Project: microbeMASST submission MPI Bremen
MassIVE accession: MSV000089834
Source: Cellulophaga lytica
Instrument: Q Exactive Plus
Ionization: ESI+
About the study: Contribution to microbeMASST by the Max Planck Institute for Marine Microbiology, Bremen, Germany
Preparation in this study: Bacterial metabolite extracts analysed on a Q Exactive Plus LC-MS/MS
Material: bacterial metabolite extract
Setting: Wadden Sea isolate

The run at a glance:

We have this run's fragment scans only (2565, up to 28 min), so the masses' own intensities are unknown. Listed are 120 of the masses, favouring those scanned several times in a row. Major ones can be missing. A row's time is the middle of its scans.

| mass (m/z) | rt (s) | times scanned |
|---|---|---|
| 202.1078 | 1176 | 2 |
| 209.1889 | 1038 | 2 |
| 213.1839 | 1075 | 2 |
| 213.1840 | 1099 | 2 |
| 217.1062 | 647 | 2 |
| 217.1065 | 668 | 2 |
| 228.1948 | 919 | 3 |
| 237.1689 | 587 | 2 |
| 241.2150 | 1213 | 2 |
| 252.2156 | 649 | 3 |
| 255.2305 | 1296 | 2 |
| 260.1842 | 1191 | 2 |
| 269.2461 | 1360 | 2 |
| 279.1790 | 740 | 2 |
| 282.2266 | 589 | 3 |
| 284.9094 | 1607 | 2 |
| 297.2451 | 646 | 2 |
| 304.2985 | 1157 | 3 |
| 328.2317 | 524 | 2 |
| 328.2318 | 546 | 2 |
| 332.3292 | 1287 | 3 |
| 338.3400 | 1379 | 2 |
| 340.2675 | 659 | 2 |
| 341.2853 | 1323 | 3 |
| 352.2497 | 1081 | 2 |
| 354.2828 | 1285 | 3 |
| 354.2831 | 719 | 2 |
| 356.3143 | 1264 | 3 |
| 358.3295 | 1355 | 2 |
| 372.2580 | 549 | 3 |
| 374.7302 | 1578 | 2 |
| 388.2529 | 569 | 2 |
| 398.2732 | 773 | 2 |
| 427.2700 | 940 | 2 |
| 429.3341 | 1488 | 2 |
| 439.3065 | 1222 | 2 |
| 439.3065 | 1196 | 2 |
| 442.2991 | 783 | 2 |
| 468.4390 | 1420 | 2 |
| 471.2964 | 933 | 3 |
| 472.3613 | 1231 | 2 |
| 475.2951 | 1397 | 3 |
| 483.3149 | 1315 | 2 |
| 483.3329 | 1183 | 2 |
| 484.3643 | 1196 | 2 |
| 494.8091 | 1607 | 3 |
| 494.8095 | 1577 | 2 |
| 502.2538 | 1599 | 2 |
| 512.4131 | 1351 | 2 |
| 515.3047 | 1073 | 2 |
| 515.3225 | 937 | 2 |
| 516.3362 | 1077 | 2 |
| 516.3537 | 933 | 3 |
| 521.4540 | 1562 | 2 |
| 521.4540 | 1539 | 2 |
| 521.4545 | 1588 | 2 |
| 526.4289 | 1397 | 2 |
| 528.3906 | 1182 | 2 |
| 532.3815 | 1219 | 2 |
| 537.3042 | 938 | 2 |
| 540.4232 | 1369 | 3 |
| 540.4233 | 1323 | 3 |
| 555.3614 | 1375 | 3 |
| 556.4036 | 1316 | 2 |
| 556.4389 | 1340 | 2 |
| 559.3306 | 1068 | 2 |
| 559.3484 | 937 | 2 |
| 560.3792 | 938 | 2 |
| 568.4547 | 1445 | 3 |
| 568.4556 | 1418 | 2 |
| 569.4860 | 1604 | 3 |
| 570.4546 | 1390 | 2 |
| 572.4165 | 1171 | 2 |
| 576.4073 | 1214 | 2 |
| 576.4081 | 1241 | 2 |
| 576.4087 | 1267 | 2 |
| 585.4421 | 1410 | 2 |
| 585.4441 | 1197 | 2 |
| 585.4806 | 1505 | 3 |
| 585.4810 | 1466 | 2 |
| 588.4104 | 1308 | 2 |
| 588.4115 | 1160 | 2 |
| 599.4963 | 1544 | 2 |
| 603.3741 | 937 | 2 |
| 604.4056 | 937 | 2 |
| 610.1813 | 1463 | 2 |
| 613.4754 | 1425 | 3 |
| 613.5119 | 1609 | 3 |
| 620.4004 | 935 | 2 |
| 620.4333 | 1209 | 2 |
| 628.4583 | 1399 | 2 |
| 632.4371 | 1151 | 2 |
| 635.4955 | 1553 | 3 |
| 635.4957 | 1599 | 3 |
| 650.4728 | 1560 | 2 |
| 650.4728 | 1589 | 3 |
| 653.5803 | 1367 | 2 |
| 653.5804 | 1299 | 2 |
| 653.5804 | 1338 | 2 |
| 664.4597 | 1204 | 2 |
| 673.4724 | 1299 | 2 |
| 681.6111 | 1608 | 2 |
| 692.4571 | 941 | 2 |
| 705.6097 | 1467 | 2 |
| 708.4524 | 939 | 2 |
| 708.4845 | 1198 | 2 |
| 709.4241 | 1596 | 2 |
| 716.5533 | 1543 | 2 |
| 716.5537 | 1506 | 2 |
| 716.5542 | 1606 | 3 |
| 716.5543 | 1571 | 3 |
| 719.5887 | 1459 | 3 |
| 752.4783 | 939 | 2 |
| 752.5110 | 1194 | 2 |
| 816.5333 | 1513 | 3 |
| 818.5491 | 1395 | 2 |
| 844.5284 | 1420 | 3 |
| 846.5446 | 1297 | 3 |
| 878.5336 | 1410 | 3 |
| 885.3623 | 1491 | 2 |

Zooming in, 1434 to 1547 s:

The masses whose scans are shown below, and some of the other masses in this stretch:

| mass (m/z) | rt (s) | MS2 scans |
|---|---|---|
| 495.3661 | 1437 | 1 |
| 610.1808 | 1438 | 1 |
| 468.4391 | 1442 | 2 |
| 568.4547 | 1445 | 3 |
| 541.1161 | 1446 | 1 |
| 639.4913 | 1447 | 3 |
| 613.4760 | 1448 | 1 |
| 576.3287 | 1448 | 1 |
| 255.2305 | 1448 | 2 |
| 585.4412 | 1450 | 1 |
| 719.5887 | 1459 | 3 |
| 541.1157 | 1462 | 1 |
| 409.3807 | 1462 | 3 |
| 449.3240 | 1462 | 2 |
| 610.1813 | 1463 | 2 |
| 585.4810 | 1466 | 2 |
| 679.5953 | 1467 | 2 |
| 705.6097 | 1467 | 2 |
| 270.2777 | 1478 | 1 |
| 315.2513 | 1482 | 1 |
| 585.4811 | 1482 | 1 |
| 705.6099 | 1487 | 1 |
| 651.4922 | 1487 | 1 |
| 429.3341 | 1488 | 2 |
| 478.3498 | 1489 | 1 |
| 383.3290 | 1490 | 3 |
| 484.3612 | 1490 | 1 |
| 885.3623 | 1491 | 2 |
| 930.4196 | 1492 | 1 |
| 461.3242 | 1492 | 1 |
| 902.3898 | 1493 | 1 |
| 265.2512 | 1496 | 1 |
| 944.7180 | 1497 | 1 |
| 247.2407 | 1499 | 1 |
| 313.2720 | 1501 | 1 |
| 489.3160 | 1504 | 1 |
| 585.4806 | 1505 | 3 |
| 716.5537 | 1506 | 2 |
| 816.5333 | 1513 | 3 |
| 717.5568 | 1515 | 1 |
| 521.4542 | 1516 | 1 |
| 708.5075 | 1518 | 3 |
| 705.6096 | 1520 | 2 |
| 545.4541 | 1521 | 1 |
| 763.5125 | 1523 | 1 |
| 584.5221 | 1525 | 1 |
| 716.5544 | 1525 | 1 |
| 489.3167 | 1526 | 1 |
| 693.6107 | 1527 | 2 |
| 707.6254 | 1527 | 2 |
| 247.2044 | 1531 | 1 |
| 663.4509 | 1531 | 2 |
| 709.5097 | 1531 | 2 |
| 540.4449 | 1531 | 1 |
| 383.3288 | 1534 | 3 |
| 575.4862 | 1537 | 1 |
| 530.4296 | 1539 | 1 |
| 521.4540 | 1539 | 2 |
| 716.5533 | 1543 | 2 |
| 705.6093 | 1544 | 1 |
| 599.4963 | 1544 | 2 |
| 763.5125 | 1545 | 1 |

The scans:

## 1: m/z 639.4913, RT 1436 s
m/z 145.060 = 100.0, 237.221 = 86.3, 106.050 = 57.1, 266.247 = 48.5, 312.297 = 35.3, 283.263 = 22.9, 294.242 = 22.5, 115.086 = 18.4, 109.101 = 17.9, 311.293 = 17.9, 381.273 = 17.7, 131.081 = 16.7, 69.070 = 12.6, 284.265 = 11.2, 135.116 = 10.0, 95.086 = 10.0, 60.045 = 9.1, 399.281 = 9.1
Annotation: C36H67N2O7+; most likely C36H66N2O7 as [M+H]+. No structure assigned. (p = 0.96). Likely class: Carboxylic acids and derivatives.
Assigned peaks: m/z 381.273 C21H37N2O4+ | m/z 294.242 C18H32NO2+ | m/z 283.263 C18H35O2+ | m/z 266.247 C17H32NO+ | m/z 237.221 C16H29O+ | m/z 145.060 C5H9N2O3+ | m/z 135.116 C10H15+ | m/z 131.081 C5H11N2O2+ | m/z 115.086 C5H11N2O+ | m/z 109.101 C8H13+ | m/z 106.050 C3H8NO3+ | m/z 95.086 C7H11+ | m/z 69.070 C5H9+ | m/z 60.045 C2H6NO+

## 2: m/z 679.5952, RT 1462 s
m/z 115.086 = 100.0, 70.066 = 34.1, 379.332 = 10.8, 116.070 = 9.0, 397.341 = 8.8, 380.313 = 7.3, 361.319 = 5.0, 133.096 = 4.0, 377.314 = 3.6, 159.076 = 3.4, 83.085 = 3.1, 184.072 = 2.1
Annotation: C41H79N2O5+; most likely C41H78N2O5 as [M+H]+. No structure assigned. (p = 0.99).
Candidates for C41H78N2O5 [M+H]+, with the chance of each: CCCCCCCCC=CCCCCCCCC(=O)OC(CCCCCCCCCCCCCCC)CC(=O)NC(CCCN)C(=O)O (in silico) (13%) | CCCCCCCCC=CCCCCCCCC(=O)OC(CCCCCCCCC)CCCCCCCC(=O)NC(CCCN)C(=O)O (6%) | CCCCCCCCC=CCCCCCCCC(=O)OC(CCCCCC)CCCCCCCCCCC(=O)NC(CCCN)C(=O)O (in silico) (3%) | none of these (78%)
Assigned peaks: m/z 397.341 C23H45N2O3+ | m/z 379.332 C23H43N2O2+ | m/z 116.070 C5H10NO2+ | m/z 115.086 C5H11N2O+ | m/z 70.066 C4H8N+

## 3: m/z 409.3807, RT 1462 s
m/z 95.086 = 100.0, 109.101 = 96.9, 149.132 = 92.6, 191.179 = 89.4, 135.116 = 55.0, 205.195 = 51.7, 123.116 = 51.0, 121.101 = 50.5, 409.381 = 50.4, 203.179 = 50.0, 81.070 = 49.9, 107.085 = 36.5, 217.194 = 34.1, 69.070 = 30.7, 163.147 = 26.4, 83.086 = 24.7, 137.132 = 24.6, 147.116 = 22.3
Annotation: The ion is C30H49+. (p = 1.00).
Assigned peaks: m/z 409.381 C30H49+ (precursor) | m/z 205.195 C15H25+ | m/z 203.179 C15H23+ | m/z 191.179 C14H23+ | m/z 163.147 C12H19+ | m/z 149.132 C11H17+ | m/z 147.116 C11H15+ | m/z 137.132 C10H17+ | m/z 135.116 C10H15+ | m/z 123.116 C9H15+ | m/z 121.101 C9H13+ | m/z 109.101 C8H13+ | m/z 107.085 C8H11+ | m/z 95.086 C7H11+ | m/z 83.086 C6H11+ | m/z 81.070 C6H9+ | m/z 69.070 C5H9+

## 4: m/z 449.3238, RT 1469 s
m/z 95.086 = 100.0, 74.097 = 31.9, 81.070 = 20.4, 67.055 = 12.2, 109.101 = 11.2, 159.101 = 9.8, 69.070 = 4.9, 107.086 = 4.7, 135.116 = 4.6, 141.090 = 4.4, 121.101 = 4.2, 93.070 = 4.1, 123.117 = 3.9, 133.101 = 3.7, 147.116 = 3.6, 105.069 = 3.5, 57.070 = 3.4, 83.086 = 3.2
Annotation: Ion formula probably C27H45O5+. (p = 0.64).
Assigned peaks: m/z 159.101 C8H15O3+ | m/z 141.090 C8H13O2+ | m/z 135.116 C10H15+ | m/z 121.101 C9H13+ | m/z 109.101 C8H13+ | m/z 107.086 C8H11+ | m/z 95.086 C7H11+ | m/z 93.070 C7H9+ | m/z 81.070 C6H9+ | m/z 69.070 C5H9+ | m/z 67.055 C5H7+

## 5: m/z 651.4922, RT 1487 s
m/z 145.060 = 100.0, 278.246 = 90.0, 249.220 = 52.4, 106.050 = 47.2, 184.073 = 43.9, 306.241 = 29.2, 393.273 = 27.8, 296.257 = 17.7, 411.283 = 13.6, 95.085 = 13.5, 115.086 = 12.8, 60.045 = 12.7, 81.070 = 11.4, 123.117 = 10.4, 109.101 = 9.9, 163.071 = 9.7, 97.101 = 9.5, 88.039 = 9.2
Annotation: Small ions: 145.060 C5H9N2O3+, 123.117 C9H15+, 115.086 C5H11N2O+, 109.101 C8H13+, 106.050 C3H8NO3+, 97.101 C7H13+, 95.085 C7H11+, 88.039 C3H6NO2+, 81.070 C6H9+.

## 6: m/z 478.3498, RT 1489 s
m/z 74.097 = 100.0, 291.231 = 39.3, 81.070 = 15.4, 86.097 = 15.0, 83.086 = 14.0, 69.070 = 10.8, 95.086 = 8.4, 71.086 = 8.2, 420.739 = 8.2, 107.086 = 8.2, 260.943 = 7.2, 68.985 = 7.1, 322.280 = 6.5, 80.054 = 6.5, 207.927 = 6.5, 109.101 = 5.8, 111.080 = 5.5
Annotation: Ion formula probably C28H48NO5+. (p = 0.84).
Assigned peaks: m/z 291.231 C19H31O2+ | m/z 111.080 C7H11O+ | m/z 109.101 C8H13+ | m/z 107.086 C8H11+ | m/z 95.086 C7H11+ | m/z 86.097 C5H12N+ | m/z 83.086 C6H11+ | m/z 81.070 C6H9+ | m/z 74.097 C4H12N+ | m/z 71.086 C5H11+ | m/z 69.070 C5H9+

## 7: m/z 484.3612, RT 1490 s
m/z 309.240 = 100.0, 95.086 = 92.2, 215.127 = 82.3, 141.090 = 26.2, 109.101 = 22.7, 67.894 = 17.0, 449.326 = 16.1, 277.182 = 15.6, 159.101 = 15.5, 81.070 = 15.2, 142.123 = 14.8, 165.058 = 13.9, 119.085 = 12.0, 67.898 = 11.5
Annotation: Losses from the precursor: H2O + NH3 to 449.326. Small ions: 159.101 C8H15O3+, 119.085 C9H11+, 109.101 C8H13+, 95.086 C7H11+, 81.070 C6H9+.

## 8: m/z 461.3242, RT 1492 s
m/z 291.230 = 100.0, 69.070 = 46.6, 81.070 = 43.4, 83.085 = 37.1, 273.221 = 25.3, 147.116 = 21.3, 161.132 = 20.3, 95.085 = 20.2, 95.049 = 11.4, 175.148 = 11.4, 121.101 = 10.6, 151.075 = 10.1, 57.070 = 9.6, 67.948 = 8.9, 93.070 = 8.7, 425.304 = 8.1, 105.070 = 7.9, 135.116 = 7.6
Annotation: Ion formula probably C28H45O5+. (p = 0.81).
Assigned peaks: m/z 425.304 C28H41O3+ (loss of 2 H2O) | m/z 273.221 C19H29O+ | m/z 175.148 C13H19+ | m/z 161.132 C12H17+ | m/z 151.075 C9H11O2+ | m/z 147.116 C11H15+ | m/z 135.116 C10H15+ | m/z 121.101 C9H13+ | m/z 105.070 C8H9+ | m/z 95.085 C7H11+ | m/z 95.049 C6H7O+ | m/z 93.070 C7H9+ | m/z 83.085 C6H11+ | m/z 81.070 C6H9+ | m/z 69.070 C5H9+ | m/z 57.070 C4H9+

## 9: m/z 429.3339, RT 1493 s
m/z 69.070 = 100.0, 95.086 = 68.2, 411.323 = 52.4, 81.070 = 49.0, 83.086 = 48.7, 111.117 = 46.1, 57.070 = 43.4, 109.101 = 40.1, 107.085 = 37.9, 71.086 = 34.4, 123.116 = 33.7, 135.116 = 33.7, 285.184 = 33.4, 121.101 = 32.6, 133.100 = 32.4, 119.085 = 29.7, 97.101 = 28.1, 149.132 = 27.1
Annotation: [M+H]+ of C28H44O3; best candidate, uncertain: Ergosterol peroxide, CC(C)C(C)C=CC(C)C1CCC2C1(C)CCC1C23C=CC2(CC(O)CCC12C)OO3. (p = 0.53).
Candidates for C28H44O3 [M+H]+, with the chance of each: Ergosterol peroxide, CC(C)C(C)C=CC(C)C1CCC2C1(C)CCC1C23C=CC2(CC(O)CCC12C)OO3 (53%) | CC(C)C(C)C=CC(C)C1CCC2C3C4=CC5(CC(O)CCC5(C)C3CCC12C)OO4 (14%) | 3beta,5alpha-dihydroxyergosta-7,22-dien-6-one, CC(C)C(C)C=CC(C)C1CCC2C3=CC(=O)C4(O)CC(O)CCC4(C)C3CCC21C (10%) | Sarocladione, CC1=CCCC2(C)C(CCC2C(C)C=CC(C)C(C)C)C(=O)C2CC(=O)CC(CC1)O2 (6%) | CC(C)C(C)C=CC(C)C1CCC2(C)C1CCC1C3(C)CCC(O)CC34C=CC12OO4 (4%) | none of these (13%)
Assigned peaks: m/z 285.184 C19H25O2+ | m/z 149.132 C11H17+ | m/z 135.116 C10H15+ | m/z 133.100 C10H13+ | m/z 123.116 C9H15+ | m/z 121.101 C9H13+ | m/z 119.085 C9H11+ | m/z 111.117 C8H15+ | m/z 109.101 C8H13+ | m/z 107.085 C8H11+ | m/z 97.101 C7H13+ | m/z 95.086 C7H11+ | m/z 83.086 C6H11+ | m/z 81.070 C6H9+ | m/z 71.086 C5H11+ | m/z 69.070 C5H9+ | m/z 57.070 C4H9+

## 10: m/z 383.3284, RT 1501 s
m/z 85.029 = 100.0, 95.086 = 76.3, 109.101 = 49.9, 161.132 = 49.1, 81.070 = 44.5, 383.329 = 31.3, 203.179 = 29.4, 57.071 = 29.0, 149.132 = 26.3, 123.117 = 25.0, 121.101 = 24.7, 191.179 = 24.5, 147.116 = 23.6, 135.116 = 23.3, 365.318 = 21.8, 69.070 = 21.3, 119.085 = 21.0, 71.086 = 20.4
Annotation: The ion is C27H43O+. (p = 1.00).
Assigned peaks: m/z 383.329 C27H43O+ (precursor) | m/z 203.179 C15H23+ | m/z 191.179 C14H23+ | m/z 161.132 C12H17+ | m/z 149.132 C11H17+ | m/z 147.116 C11H15+ | m/z 135.116 C10H15+ | m/z 123.117 C9H15+ | m/z 121.101 C9H13+ | m/z 119.085 C9H11+ | m/z 109.101 C8H13+ | m/z 95.086 C7H11+ | m/z 81.070 C6H9+ | m/z 71.086 C5H11+ | m/z 69.070 C5H9+ | m/z 57.071 C4H9+

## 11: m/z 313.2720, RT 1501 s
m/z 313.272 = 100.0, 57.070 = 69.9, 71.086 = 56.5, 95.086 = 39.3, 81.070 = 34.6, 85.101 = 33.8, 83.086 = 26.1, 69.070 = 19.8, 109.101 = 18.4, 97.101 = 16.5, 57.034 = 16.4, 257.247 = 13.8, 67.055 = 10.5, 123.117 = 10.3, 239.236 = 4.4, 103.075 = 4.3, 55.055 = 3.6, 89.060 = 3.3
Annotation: Probably MG 16:0, C19H38O4, as [M+H-H2O]+. (p = 0.84).
Assigned peaks: m/z 313.272 C19H37O3+ (precursor) | m/z 257.247 C16H33O2+ (loss of C3H4O) | m/z 123.117 C9H15+ | m/z 109.101 C8H13+ | m/z 103.075 C5H11O2+ | m/z 97.101 C7H13+ | m/z 95.086 C7H11+ | m/z 85.101 C6H13+ | m/z 83.086 C6H11+ | m/z 81.070 C6H9+ | m/z 71.086 C5H11+ | m/z 69.070 C5H9+ | m/z 67.055 C5H7+ | m/z 57.070 C4H9+ | m/z 57.034 C3H5O+ | m/z 55.055 C4H7+

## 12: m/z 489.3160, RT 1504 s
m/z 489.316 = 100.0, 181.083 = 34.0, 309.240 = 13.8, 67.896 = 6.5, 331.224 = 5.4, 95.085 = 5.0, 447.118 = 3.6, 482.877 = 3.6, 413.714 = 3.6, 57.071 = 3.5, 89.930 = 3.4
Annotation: Ion formula probably C27H46NaO6+.
Assigned peaks: m/z 489.316 C27H46NaO6+ (precursor) | m/z 331.224 C19H32NaO3+ | m/z 309.240 C17H34NaO3+ | m/z 181.083 C8H14NaO3+ | m/z 95.085 C7H11+ | m/z 57.071 C4H9+

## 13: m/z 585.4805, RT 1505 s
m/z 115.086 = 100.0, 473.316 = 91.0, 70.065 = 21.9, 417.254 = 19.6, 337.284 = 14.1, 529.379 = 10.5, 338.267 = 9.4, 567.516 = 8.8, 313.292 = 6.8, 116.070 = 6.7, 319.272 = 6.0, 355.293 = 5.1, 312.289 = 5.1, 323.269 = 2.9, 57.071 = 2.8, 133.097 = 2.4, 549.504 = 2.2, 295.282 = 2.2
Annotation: Small ions: 116.070 C5H10NO2+, 115.086 C5H11N2O+, 70.065 C4H8N+. Often a marker: 70.065 (proline immonium); isomers are possible.

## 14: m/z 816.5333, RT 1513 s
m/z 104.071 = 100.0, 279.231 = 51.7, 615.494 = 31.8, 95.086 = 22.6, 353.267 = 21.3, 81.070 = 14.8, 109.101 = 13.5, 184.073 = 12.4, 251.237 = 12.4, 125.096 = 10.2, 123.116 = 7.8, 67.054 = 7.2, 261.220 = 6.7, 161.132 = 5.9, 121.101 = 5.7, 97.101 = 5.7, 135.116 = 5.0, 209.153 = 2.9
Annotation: Small ions: 161.132 C12H17+, 135.116 C10H15+, 125.096 C8H13O+, 123.116 C9H15+, 121.101 C9H13+, 109.101 C8H13+, 104.071 C4H10NO2+, 97.101 C7H13+, 95.086 C7H11+, 81.070 C6H9+, 67.054 C5H7+.

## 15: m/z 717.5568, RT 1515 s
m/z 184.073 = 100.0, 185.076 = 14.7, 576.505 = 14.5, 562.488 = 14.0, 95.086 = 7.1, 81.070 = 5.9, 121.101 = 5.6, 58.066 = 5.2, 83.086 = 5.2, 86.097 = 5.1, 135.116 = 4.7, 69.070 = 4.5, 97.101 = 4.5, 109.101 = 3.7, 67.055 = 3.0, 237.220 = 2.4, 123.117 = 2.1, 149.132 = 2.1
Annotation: Small ions: 121.101 C9H13+, 95.086 C7H11+, 86.097 C5H12N+, 83.086 C6H11+, 81.070 C6H9+.

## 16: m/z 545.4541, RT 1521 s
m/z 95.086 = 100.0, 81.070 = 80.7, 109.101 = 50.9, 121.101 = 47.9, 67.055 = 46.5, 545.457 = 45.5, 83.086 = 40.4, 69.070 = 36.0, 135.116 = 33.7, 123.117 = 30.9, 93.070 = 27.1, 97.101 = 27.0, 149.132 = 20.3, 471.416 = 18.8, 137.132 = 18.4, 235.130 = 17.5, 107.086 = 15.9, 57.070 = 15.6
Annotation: Ion formula probably C35H61O4+. (p = 0.70).
Assigned peaks: m/z 545.457 C35H61O4+ (precursor) | m/z 149.132 C11H17+ | m/z 137.132 C10H17+ | m/z 135.116 C10H15+ | m/z 123.117 C9H15+ | m/z 121.101 C9H13+ | m/z 109.101 C8H13+ | m/z 107.086 C8H11+ | m/z 97.101 C7H13+ | m/z 95.086 C7H11+ | m/z 93.070 C7H9+ | m/z 83.086 C6H11+ | m/z 81.070 C6H9+ | m/z 69.070 C5H9+ | m/z 67.055 C5H7+ | m/z 57.070 C4H9+

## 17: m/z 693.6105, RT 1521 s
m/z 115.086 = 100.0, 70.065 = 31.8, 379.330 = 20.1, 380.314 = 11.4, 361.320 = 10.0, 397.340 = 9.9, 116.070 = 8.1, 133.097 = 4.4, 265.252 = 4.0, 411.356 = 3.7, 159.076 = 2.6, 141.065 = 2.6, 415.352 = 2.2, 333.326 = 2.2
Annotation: C42H81N2O5+; most likely C42H80N2O5 as [M+H]+. No structure assigned. (p = 0.98). Likely class: Carboxylic acids and derivatives.
Candidates for C42H80N2O5 [M+H]+, with the chance of each: CCCCCCCCCCCCCCCC(CC(=O)NC(CCCN)C(=O)O)OC(=O)CCCCCCCCCC1CC1CCCCCC (24%) | CCCCCCCCCC=CCCCCCCCC(=O)OC(CCCCCCCCC)CCCCCCCC(=O)NC(CCCN)C(=O)O (3%) | CCCCCCCCC=CCCCCCCCCC(=O)OC(CCCCCCCCCCCCCCC)CC(=O)NC(CCCN)C(=O)O (in silico) (3%) | none of these (70%)
Assigned peaks: m/z 379.330 C23H43N2O2+ | m/z 265.252 C18H33O+ | m/z 133.097 C5H13N2O2+ | m/z 116.070 C5H10NO2+ | m/z 115.086 C5H11N2O+ | m/z 70.065 C4H8N+

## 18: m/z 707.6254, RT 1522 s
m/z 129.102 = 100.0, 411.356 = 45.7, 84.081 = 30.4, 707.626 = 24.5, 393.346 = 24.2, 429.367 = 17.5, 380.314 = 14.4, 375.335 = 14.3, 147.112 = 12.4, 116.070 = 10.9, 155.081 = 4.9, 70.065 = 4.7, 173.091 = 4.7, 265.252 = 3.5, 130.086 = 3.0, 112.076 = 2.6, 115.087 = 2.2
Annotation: Ion formula probably C43H83N2O5+. (p = 0.78).
Assigned peaks: m/z 707.626 C43H83N2O5+ (precursor) | m/z 429.367 C24H49N2O4+ | m/z 411.356 C24H47N2O3+ | m/z 393.346 C24H45N2O2+ | m/z 380.314 C23H42NO3+ | m/z 375.335 C24H43N2O+ | m/z 173.091 C7H13N2O3+ | m/z 155.081 C7H11N2O2+ | m/z 147.112 C6H15N2O2+ | m/z 129.102 C6H13N2O+ | m/z 116.070 C5H10NO2+ | m/z 84.081 C5H10N+ | m/z 70.065 C4H8N+

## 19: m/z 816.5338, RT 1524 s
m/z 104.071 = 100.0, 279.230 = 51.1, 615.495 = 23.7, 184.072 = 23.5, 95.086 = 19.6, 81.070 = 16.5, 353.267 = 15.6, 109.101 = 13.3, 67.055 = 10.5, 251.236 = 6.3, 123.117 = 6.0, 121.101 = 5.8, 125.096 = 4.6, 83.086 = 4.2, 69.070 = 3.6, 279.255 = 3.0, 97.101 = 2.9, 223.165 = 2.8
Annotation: Small ions: 123.117 C9H15+, 121.101 C9H13+, 109.101 C8H13+, 104.071 C4H10NO2+, 95.086 C7H11+, 81.070 C6H9+, 67.055 C5H7+.

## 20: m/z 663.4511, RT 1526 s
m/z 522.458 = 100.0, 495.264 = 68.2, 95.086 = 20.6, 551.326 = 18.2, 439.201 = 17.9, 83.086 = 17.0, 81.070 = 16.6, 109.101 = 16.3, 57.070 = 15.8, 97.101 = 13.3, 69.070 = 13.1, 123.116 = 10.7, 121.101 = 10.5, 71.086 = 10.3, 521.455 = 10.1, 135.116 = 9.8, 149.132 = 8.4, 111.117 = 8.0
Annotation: The ion is C42H64O4P+. (p = 0.98).
Assigned peaks: m/z 551.326 C34H48O4P+ | m/z 495.264 C30H40O4P+ | m/z 149.132 C11H17+ | m/z 135.116 C10H15+ | m/z 123.116 C9H15+ | m/z 121.101 C9H13+ | m/z 111.117 C8H15+ | m/z 109.101 C8H13+ | m/z 97.101 C7H13+ | m/z 95.086 C7H11+ | m/z 83.086 C6H11+ | m/z 81.070 C6H9+ | m/z 71.086 C5H11+ | m/z 69.070 C5H9+ | m/z 57.070 C4H9+

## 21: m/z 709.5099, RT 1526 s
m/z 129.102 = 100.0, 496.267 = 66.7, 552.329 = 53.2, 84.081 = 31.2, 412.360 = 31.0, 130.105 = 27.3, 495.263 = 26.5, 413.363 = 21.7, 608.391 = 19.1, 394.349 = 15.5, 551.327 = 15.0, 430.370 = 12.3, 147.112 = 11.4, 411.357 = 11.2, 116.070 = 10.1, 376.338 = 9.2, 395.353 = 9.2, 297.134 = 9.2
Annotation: Small ions: 129.102 C6H13N2O+, 116.070 C5H10NO2+, 84.081 C5H10N+. Often a marker: 84.081 (lysine or pipecolate immonium); isomers are possible.

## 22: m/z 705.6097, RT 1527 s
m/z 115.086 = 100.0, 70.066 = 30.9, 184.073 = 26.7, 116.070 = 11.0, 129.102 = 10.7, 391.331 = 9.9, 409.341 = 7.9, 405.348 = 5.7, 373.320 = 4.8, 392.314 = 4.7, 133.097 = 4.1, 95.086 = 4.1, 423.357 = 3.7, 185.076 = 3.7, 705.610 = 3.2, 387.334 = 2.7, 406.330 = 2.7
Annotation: Tentatively CCCCCCCC=CCC=CCCCCCCCCCCCCCC(=O)OC(CCCCC)CCCCCC(=O)NC(CCCN)C(=O)O or a related isomer (C43H80N2O5, [M+H]+). (p = 0.52).
Assigned peaks: m/z 705.610 C43H81N2O5+ (precursor) | m/z 409.341 C24H45N2O3+ | m/z 405.348 C25H45N2O2+ | m/z 392.314 C24H42NO3+ | m/z 391.331 C24H43N2O2+ | m/z 373.320 C24H41N2O+ | m/z 133.097 C5H13N2O2+ | m/z 129.102 C6H13N2O+ | m/z 116.070 C5H10NO2+ | m/z 115.086 C5H11N2O+ | m/z 95.086 C7H11+ | m/z 70.066 C4H8N+

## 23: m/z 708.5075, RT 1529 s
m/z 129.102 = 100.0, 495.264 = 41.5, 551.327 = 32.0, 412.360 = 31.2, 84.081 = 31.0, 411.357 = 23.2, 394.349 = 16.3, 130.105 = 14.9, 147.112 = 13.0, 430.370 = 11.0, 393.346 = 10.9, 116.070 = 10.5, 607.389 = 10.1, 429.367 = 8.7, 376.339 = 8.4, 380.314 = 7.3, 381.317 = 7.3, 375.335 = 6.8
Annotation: Small ions: 147.112 C6H15N2O2+, 129.102 C6H13N2O+, 116.070 C5H10NO2+, 84.081 C5H10N+. Often a marker: 84.081 (lysine or pipecolate immonium); isomers are possible.

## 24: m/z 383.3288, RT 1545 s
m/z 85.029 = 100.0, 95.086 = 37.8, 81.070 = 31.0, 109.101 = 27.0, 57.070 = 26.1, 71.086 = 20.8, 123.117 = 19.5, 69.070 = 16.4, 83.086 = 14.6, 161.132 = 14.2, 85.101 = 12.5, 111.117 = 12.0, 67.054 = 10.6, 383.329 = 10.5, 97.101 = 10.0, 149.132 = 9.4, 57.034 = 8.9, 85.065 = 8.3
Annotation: The ion is C27H43O+. (p = 1.00).
Assigned peaks: m/z 383.329 C27H43O+ (precursor) | m/z 161.132 C12H17+ | m/z 149.132 C11H17+ | m/z 123.117 C9H15+ | m/z 111.117 C8H15+ | m/z 109.101 C8H13+ | m/z 97.101 C7H13+ | m/z 95.086 C7H11+ | m/z 85.101 C6H13+ | m/z 85.065 C5H9O+ | m/z 83.086 C6H11+ | m/z 81.070 C6H9+ | m/z 71.086 C5H11+ | m/z 69.070 C5H9+ | m/z 67.054 C5H7+ | m/z 57.070 C4H9+ | m/z 57.034 C3H5O+

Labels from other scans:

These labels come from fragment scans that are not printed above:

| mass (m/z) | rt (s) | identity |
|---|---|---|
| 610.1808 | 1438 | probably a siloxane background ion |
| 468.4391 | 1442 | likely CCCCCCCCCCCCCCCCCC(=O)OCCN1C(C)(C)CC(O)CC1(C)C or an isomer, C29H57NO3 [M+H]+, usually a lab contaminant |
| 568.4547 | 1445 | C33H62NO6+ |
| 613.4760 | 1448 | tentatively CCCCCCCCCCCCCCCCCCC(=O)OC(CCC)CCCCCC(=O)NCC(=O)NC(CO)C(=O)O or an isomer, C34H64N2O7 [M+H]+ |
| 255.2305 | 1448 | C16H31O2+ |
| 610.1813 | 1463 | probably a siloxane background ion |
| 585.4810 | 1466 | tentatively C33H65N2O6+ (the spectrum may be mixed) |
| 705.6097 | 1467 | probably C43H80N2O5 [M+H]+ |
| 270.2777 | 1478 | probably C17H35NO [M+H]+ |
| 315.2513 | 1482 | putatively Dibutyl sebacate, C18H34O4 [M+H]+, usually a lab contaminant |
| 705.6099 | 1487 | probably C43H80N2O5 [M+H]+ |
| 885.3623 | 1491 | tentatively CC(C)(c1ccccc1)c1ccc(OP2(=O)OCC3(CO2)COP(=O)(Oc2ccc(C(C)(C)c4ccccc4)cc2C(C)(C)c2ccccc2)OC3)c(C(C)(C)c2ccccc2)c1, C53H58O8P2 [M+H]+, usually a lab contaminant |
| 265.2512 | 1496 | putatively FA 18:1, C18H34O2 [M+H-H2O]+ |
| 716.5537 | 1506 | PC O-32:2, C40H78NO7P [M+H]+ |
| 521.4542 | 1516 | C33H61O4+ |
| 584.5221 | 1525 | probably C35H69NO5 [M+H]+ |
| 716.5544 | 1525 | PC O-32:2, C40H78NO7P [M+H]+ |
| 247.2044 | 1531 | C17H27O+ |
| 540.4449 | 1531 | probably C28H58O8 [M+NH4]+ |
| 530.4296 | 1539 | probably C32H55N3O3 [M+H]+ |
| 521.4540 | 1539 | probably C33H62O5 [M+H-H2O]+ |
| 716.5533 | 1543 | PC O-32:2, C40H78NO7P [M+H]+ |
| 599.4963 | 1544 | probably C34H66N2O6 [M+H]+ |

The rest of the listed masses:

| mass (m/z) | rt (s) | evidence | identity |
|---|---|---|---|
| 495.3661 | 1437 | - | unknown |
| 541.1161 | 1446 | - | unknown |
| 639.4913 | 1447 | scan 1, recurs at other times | probably C36H66N2O7 [M+H]+ (perhaps background, or a peak's tail) |
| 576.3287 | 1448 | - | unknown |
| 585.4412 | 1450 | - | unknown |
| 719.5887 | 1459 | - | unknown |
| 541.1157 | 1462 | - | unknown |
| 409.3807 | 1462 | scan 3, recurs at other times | C30H49+ (perhaps background, or a peak's tail) |
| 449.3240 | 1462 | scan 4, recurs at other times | tentatively C27H45O5+ (perhaps background, or a peak's tail) |
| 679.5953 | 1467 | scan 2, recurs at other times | probably C41H78N2O5 [M+H]+ (perhaps background, or a peak's tail) |
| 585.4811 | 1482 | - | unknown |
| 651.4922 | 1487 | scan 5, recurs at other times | unknown (perhaps background, or a peak's tail) |
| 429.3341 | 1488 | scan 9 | tentatively Ergosterol peroxide, C28H44O3 [M+H]+ |
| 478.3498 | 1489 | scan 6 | tentatively C28H48NO5+ |
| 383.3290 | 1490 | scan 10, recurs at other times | C27H43O+ (perhaps background, or a peak's tail) |
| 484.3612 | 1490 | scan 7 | unknown |
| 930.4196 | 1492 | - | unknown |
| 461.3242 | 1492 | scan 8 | tentatively C28H45O5+ |
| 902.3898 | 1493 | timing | probably [M+NH4]+ of the molecule that gives 885.3623 (C53H58O8P2), usually a lab contaminant |
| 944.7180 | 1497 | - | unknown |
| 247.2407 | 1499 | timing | probably [M+H-2H2O]+ of the molecule that gives 265.2512 (putatively FA 18:1) |
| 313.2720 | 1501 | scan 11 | likely MG 16:0, C19H38O4 [M+H-H2O]+ |
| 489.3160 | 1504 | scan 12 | tentatively C27H46NaO6+ |
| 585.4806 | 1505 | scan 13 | unknown |
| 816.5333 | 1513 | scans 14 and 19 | unknown |
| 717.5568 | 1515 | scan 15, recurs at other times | unknown (perhaps background, or a peak's tail) |
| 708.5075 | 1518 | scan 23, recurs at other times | unknown (perhaps background, or a peak's tail) |
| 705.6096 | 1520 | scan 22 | tentatively CCCCCCCC=CCC=CCCCCCCCCCCCCCC(=O)OC(CCCCC)CCCCCC(=O)NC(CCCN)C(=O)O or an isomer, C43H80N2O5 [M+H]+ |
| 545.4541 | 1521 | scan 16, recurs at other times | tentatively C35H61O4+ (perhaps background, or a peak's tail) |
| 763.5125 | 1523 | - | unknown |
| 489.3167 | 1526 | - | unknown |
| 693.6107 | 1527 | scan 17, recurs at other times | probably C42H80N2O5 [M+H]+ (perhaps background, or a peak's tail) |
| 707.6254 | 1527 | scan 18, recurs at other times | tentatively C43H83N2O5+ (perhaps background, or a peak's tail) |
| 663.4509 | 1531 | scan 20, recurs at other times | C42H64O4P+ (perhaps background, or a peak's tail) |
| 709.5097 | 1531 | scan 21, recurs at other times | unknown (perhaps background, or a peak's tail) |
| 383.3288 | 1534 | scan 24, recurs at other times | C27H43O+ (perhaps background, or a peak's tail) |
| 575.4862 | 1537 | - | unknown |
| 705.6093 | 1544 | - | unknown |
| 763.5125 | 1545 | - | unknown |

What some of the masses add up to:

- At 1491 s, 2 masses probably come from one molecule, tentatively CC(C)(c1ccccc1)c1ccc(OP2(=O)OCC3(CO2)COP(=O)(Oc2ccc(C(C)(C)c4ccccc4)cc2C(C)(C)c2ccccc2)OC3)c(C(C)(C)c2ccccc2)c1 (C53H58O8P2), usually a lab contaminant: 885.3623 [M+H]+ and 902.3898 [M+NH4]+.
- At 1496 s, 2 masses probably come from one molecule, putatively FA 18:1 (C18H34O2): 265.2512 [M+H-H2O]+ and 247.2407 [M+H-2H2O]+.